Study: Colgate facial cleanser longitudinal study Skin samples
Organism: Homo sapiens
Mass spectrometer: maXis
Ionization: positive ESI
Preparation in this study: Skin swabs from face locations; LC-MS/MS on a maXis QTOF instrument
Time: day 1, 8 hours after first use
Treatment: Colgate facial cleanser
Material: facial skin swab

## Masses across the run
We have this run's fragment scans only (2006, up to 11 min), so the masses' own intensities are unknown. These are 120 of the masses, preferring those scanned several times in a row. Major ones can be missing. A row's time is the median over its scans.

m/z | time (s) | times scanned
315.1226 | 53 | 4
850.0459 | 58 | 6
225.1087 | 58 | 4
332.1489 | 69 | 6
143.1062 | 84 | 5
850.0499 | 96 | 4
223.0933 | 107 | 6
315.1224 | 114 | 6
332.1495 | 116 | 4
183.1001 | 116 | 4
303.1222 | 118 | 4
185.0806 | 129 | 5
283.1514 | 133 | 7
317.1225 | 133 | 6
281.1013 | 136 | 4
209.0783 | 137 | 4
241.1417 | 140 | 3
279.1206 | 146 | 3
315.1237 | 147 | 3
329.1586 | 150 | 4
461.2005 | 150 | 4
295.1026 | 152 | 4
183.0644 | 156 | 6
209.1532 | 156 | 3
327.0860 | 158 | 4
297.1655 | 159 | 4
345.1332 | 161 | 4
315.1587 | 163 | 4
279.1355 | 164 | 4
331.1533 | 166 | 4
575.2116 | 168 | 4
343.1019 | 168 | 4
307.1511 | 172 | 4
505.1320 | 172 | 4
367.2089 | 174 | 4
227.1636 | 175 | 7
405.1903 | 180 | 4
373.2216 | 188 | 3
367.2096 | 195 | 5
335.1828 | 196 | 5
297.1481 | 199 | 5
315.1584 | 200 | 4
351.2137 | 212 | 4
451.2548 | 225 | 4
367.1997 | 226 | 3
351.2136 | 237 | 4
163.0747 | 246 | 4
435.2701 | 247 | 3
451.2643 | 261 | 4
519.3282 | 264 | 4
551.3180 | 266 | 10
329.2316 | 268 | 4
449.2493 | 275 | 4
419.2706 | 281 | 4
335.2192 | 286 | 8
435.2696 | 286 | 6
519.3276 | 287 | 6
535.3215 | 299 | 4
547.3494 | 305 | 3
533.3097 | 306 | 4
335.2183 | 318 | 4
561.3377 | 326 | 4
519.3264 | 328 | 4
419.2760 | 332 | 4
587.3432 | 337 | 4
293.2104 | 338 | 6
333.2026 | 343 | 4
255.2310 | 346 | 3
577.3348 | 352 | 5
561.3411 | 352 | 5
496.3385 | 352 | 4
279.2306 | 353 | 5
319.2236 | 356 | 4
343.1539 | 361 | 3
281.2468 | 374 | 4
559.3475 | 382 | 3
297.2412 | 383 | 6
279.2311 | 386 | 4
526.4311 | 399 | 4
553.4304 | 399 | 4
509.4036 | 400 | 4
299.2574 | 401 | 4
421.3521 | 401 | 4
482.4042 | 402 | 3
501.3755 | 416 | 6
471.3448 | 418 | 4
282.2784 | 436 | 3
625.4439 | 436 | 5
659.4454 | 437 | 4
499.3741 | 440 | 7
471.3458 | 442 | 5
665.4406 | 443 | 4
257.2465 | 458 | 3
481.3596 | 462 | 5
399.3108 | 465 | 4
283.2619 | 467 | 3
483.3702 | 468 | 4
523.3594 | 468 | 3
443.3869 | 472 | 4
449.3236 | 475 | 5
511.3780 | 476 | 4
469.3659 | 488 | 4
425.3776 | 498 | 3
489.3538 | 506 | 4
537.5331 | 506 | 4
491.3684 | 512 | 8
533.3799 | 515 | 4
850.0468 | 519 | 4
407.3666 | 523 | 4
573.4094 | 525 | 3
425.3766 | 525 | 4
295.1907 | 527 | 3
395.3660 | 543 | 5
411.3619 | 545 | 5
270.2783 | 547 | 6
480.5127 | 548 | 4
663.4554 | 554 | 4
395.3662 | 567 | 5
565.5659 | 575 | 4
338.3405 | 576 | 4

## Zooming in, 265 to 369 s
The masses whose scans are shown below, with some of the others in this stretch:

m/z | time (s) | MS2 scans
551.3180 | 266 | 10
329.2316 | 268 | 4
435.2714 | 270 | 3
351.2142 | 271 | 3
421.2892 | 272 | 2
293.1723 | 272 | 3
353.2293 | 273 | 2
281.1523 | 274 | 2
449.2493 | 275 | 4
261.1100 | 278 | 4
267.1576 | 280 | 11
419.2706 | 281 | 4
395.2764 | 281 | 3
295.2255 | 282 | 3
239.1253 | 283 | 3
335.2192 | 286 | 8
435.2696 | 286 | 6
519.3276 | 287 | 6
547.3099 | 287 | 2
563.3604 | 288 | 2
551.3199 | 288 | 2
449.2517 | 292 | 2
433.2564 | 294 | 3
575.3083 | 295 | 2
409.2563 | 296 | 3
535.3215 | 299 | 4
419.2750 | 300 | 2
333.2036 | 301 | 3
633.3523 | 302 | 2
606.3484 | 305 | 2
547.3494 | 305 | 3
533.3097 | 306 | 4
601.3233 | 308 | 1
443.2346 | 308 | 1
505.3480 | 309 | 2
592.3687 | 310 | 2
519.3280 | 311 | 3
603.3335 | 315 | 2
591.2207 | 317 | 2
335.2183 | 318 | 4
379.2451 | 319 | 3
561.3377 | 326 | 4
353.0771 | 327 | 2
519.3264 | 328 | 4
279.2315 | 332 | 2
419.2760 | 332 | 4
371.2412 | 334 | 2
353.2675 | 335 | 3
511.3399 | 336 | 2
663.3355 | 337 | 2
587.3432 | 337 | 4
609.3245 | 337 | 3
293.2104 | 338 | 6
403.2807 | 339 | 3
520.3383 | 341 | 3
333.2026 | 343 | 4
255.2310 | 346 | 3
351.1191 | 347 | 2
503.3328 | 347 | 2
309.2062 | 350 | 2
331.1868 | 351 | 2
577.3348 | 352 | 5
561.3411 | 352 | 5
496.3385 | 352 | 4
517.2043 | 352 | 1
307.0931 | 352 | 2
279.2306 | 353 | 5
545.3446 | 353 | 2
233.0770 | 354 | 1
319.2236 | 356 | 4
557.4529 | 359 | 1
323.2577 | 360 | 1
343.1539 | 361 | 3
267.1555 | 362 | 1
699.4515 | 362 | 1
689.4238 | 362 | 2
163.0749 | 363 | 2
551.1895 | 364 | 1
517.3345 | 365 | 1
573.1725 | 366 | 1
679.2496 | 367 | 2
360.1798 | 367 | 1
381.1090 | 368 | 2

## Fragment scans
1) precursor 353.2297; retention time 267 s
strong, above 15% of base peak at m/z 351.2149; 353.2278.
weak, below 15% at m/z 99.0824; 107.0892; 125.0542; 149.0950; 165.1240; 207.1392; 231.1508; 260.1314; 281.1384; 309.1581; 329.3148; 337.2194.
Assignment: Unassigned.

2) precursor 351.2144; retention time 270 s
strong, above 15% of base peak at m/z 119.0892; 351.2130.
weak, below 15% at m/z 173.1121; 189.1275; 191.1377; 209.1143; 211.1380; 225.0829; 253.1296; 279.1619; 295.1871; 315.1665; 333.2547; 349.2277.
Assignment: Best ion formula, uncertain: C20H31O5+. This scan alone may not settle the call.

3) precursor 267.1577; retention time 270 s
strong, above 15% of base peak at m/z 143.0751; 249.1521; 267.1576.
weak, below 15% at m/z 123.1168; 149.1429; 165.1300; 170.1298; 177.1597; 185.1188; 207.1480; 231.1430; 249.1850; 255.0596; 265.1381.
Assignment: Best ion formula, uncertain: C15H23O4+. This scan alone may not settle the call.

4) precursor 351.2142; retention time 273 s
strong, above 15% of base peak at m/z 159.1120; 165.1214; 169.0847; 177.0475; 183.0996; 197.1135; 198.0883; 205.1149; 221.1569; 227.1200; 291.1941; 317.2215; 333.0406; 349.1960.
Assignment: Precursor loses C2H4O2 to 291.1941.

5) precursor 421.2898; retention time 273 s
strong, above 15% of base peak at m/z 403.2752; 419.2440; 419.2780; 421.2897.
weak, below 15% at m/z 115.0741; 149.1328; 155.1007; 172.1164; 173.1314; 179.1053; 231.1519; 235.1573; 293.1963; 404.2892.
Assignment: By mass alone: 149.1328 C11H17+.

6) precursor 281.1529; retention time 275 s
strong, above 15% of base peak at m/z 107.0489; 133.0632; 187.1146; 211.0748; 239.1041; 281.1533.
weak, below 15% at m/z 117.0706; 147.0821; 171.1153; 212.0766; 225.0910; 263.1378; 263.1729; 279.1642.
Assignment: Composition C19H21O2+; not identified further.

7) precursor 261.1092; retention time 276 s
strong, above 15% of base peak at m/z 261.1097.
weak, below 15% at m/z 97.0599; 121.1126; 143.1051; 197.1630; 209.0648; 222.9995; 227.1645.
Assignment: Composition C13H18NaO4+; not identified further. This scan alone may not settle the call.

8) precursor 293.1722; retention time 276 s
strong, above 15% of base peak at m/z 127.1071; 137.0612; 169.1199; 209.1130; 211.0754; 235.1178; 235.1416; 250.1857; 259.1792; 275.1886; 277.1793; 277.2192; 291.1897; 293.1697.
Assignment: Best ion formula, uncertain: C15H26NaO4+. This scan alone may not settle the call. Much of the strong signal is not assigned to this ion.

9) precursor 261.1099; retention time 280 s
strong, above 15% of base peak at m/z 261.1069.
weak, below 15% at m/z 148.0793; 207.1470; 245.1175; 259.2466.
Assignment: Best ion formula, uncertain: C13H18NaO4+. This scan alone may not settle the call.

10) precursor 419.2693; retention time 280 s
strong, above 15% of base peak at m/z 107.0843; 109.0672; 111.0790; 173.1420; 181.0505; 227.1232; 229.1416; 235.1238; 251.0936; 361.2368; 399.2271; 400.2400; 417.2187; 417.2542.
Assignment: Not annotated.

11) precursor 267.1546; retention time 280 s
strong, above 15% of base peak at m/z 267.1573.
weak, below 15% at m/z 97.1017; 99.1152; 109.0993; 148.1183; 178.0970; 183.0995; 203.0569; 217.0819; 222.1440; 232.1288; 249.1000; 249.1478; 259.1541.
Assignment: Best ion formula, uncertain: C13H24NaO4+. This scan alone may not settle the call.

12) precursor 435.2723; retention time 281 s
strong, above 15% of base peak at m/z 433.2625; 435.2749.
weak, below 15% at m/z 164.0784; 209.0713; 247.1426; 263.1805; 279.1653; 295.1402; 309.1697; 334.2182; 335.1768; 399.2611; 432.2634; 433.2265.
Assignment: Best ion formula, uncertain: C25H39O6+. This scan alone may not settle the call.

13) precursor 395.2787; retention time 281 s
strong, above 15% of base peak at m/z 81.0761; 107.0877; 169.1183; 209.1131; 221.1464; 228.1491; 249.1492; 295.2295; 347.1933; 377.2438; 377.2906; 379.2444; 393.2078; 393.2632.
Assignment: Best ion formula, uncertain: C23H39O5+. Much of the strong signal is not assigned to this ion.

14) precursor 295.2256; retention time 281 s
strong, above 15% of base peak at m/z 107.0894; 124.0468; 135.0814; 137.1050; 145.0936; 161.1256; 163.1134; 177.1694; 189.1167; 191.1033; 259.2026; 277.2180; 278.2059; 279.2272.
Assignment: Composition C18H31O3+; not identified further. Much of the strong signal is not assigned to this ion.

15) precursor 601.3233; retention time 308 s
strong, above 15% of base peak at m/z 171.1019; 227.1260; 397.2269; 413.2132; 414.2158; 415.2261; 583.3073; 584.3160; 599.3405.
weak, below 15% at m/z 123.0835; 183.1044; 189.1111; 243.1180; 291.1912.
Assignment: Unassigned.

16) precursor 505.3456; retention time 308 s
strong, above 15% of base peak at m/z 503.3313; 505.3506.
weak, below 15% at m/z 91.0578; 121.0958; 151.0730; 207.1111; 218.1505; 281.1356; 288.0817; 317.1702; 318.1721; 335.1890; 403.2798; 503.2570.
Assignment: Best ion formula, uncertain: C28H50NaO6+. This scan alone may not settle the call.

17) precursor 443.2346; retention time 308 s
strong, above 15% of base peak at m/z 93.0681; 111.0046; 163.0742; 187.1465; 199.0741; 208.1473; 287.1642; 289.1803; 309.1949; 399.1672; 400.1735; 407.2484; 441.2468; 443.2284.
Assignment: Best ion formula, uncertain: C28H31N2O3+. This scan alone may not settle the call.

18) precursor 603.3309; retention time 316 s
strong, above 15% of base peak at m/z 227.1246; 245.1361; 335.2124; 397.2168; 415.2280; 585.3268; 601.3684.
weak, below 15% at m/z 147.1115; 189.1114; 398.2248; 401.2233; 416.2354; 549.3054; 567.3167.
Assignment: Composition C30H51O12+; not identified further. This scan alone may not settle the call. Much of the strong signal is not assigned to this ion.

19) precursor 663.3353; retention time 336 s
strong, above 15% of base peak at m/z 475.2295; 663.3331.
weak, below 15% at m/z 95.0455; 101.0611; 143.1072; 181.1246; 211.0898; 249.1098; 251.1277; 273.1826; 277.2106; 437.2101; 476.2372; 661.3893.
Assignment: By mass alone: 143.1072 C8H15O2+.

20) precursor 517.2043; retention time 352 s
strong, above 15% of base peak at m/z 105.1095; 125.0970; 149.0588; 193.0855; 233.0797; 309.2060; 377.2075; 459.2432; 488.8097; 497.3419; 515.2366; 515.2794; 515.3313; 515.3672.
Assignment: By mass alone: 125.0970 C8H13O+.

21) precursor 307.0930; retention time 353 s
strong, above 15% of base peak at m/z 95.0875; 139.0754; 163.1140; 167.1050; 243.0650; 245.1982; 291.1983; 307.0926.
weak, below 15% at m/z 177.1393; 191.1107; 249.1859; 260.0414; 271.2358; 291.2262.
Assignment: Best ion formula, uncertain: C17H16NaO4+. This scan alone may not settle the call. Much of the strong signal is not assigned to this ion.

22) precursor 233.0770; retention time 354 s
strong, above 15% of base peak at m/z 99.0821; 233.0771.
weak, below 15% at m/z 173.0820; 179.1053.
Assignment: Best ion formula, uncertain: C11H14NaO4+. This scan alone may not settle the call.

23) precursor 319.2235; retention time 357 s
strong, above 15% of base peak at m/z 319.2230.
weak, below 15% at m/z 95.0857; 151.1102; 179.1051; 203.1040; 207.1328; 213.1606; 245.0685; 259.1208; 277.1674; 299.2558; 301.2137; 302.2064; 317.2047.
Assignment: Ion C18H32NaO3+, likely [M+Na]+ of C18H32O3; structure open. Estimated probability 0.71.
Peak formulas, by exact mass: 95.0857 = C7H11+; 203.1040 = C11H16NaO2+; 301.2137 = C18H30NaO2+; 319.2230 = C18H32NaO3+ precursor

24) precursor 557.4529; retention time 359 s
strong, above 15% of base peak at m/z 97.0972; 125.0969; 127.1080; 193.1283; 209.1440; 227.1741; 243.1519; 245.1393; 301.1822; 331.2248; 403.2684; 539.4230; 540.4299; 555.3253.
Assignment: Best ion formula, uncertain: C36H61O4+. This scan alone may not settle the call. Much of the strong signal is not assigned to this ion.

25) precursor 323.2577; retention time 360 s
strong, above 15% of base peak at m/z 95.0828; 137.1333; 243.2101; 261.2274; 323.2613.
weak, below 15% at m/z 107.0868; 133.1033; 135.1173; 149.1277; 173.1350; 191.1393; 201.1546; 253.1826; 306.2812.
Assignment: By mass alone: 137.1333 C10H17+, 135.1173 C10H15+.

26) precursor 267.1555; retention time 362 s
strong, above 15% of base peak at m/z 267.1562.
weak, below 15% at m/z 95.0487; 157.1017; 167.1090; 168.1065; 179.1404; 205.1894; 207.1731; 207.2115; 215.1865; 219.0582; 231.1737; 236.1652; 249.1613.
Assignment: Best ion formula, uncertain: C13H24NaO4+. This scan alone may not settle the call.

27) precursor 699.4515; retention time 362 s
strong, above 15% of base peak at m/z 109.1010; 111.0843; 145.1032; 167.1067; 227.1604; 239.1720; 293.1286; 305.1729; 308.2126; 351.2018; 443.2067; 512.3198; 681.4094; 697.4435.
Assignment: By mass alone: 109.1010 C8H13+.

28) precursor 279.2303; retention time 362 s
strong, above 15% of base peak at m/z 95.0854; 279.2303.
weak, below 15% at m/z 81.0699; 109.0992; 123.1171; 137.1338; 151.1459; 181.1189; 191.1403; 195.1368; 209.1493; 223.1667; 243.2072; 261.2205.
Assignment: Composition C18H31O2+; not identified further. This scan alone may not settle the call.

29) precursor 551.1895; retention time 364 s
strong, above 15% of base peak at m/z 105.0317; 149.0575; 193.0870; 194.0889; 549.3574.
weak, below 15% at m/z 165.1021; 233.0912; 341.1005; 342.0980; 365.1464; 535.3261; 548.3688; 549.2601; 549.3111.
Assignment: Composition C30H31O10+; not identified further. This scan alone may not settle the call. Much of the strong signal is not assigned to this ion.

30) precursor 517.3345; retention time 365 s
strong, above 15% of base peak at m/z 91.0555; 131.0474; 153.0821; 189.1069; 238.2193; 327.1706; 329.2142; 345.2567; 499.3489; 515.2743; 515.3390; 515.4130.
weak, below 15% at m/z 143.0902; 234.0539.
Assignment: No annotation.

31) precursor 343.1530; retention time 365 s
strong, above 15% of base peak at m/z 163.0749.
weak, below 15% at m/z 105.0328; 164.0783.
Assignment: Tentatively Di(propylene glycol) dibenzoate, CC(COCC(C)OC(=O)c1ccccc1)OC(=O)c1ccccc1 (C20H22O5, [M+H]+). Estimated probability 0.61. Class: Benzene and substituted derivatives.
Candidates for C20H22O5 [M+H]+, with the chance of each: Di(propylene glycol) dibenzoate, CC(COCC(C)OC(=O)c1ccccc1)OC(=O)c1ccccc1, p=61%; 2-(2-benzoyloxypropoxy)propyl benzoate, CC(COC(=O)c1ccccc1)OCC(C)OC(=O)c1ccccc1, p=11%; 3-(3-benzoyloxypropoxy)propyl benzoate, O=C(OCCCOCCCOC(=O)c1ccccc1)c1ccccc1, p=10%; 2-(1-benzoyloxypropan-2-yloxy)propyl benzoate, CC(COC(=O)c1ccccc1)OC(C)COC(=O)c1ccccc1, p=9%; none of these, p=9%
Peak formulas, by exact mass: 105.0328 = C7H5O+; 163.0749 = C10H11O2+

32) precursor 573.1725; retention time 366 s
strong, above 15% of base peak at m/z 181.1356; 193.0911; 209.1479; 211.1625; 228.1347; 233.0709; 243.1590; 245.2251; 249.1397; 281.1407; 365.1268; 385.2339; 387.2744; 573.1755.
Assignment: Composition C30H30NaO10+; not identified further. This ion alone may not settle the call. Much of the strong signal is not assigned to this ion.

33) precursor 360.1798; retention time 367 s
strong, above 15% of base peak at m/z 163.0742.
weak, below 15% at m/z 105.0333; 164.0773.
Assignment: Tentatively Di(propylene glycol) dibenzoate, CC(COCC(C)OC(=O)c1ccccc1)OC(=O)c1ccccc1 (C20H22O5, [M+NH4]+). Estimated probability 0.63. Class: Benzene and substituted derivatives.
Candidates for C20H22O5 [M+NH4]+, with the chance of each: Di(propylene glycol) dibenzoate, CC(COCC(C)OC(=O)c1ccccc1)OC(=O)c1ccccc1, p=63%; 2-(2-benzoyloxypropoxy)propyl benzoate, CC(COC(=O)c1ccccc1)OCC(C)OC(=O)c1ccccc1, p=14%; 2-(1-benzoyloxypropan-2-yloxy)propyl benzoate, CC(COC(=O)c1ccccc1)OC(C)COC(=O)c1ccccc1, p=6%; 3-(3-benzoyloxypropoxy)propyl benzoate, O=C(OCCCOCCCOC(=O)c1ccccc1)c1ccccc1, p=4%; none of these, p=13%
Peak formulas, by exact mass: 105.0333 = C7H5O+; 163.0742 = C10H11O2+

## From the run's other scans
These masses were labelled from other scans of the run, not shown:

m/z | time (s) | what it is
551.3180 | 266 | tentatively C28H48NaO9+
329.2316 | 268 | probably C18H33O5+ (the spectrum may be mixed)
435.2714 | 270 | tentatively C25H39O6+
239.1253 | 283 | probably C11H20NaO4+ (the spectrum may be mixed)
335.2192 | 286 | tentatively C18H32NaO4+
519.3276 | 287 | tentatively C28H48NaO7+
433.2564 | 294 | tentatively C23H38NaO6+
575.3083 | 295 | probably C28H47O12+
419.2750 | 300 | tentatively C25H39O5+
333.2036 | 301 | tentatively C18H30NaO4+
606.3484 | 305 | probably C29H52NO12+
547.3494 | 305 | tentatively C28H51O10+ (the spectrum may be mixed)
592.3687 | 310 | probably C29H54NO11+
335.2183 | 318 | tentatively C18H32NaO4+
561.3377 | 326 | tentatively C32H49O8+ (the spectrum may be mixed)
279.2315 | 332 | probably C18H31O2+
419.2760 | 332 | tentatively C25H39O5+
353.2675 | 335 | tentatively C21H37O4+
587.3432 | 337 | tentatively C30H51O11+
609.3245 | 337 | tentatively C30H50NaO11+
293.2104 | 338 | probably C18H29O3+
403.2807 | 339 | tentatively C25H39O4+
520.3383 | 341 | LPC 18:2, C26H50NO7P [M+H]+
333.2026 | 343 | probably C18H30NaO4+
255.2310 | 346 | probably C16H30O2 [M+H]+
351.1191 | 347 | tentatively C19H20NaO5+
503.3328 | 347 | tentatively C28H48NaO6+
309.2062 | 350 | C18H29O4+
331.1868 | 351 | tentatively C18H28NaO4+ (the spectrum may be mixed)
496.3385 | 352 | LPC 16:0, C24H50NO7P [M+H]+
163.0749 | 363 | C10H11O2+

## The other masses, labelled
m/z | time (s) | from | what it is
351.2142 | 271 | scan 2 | tentatively C20H31O5+
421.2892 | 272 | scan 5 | unknown
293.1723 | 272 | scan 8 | tentatively C15H26NaO4+ (the spectrum may be mixed)
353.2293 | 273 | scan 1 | unknown
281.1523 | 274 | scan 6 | probably C19H21O2+
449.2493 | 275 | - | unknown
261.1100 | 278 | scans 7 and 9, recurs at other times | probably C13H18NaO4+ (perhaps background, or a peak's tail)
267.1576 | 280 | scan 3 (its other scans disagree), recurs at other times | tentatively C15H23O4+ (perhaps background, or a peak's tail)
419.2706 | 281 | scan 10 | unknown
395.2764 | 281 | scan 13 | tentatively C23H39O5+ (the spectrum may be mixed)
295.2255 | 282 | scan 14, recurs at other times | probably C18H31O3+ (the spectrum may be mixed) (perhaps background, or a peak's tail)
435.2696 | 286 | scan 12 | tentatively C25H39O6+
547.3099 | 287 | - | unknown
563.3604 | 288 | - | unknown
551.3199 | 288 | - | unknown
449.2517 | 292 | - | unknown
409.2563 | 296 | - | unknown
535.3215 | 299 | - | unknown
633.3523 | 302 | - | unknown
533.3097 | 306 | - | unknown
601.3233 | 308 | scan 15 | unknown
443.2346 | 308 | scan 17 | tentatively C28H31N2O3+
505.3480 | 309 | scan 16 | tentatively C28H50NaO6+
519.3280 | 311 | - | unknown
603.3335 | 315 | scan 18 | probably C30H51O12+ (the spectrum may be mixed)
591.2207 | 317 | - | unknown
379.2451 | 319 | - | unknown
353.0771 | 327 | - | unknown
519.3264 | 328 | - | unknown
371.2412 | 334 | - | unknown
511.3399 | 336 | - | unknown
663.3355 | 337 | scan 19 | unknown
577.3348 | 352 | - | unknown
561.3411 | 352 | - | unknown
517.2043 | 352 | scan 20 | unknown
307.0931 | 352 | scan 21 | tentatively C17H16NaO4+ (the spectrum may be mixed)
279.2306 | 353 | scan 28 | probably C18H31O2+
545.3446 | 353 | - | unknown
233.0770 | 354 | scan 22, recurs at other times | tentatively C11H14NaO4+ (perhaps background, or a peak's tail)
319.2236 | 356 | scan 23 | probably C18H32O3 [M+Na]+
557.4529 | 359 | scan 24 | tentatively C36H61O4+ (the spectrum may be mixed)
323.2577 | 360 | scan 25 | unknown
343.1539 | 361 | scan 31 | tentatively Di(propylene glycol) dibenzoate, C20H22O5 [M+H]+, usually a lab contaminant
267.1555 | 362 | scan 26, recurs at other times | tentatively C13H24NaO4+ (perhaps background, or a peak's tail)
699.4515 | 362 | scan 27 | unknown
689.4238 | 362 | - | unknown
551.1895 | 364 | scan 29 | probably C30H31O10+ (the spectrum may be mixed)
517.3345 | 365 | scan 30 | unknown
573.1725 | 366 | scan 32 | probably C30H30NaO10+ (the spectrum may be mixed)
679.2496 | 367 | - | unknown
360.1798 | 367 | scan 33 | tentatively Di(propylene glycol) dibenzoate, C20H22O5 [M+NH4]+, usually a lab contaminant
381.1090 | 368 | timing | probably [M+K]+ of the molecule that gives 360.1798 (tentatively Di(propylene glycol) dibenzoate), usually a lab contaminant

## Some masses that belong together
- At 367 s, 2 masses probably come from one molecule, tentatively Di(propylene glycol) dibenzoate (C20H22O5), usually a lab contaminant: 360.1798 [M+NH4]+ and 381.1090 [M+K]+.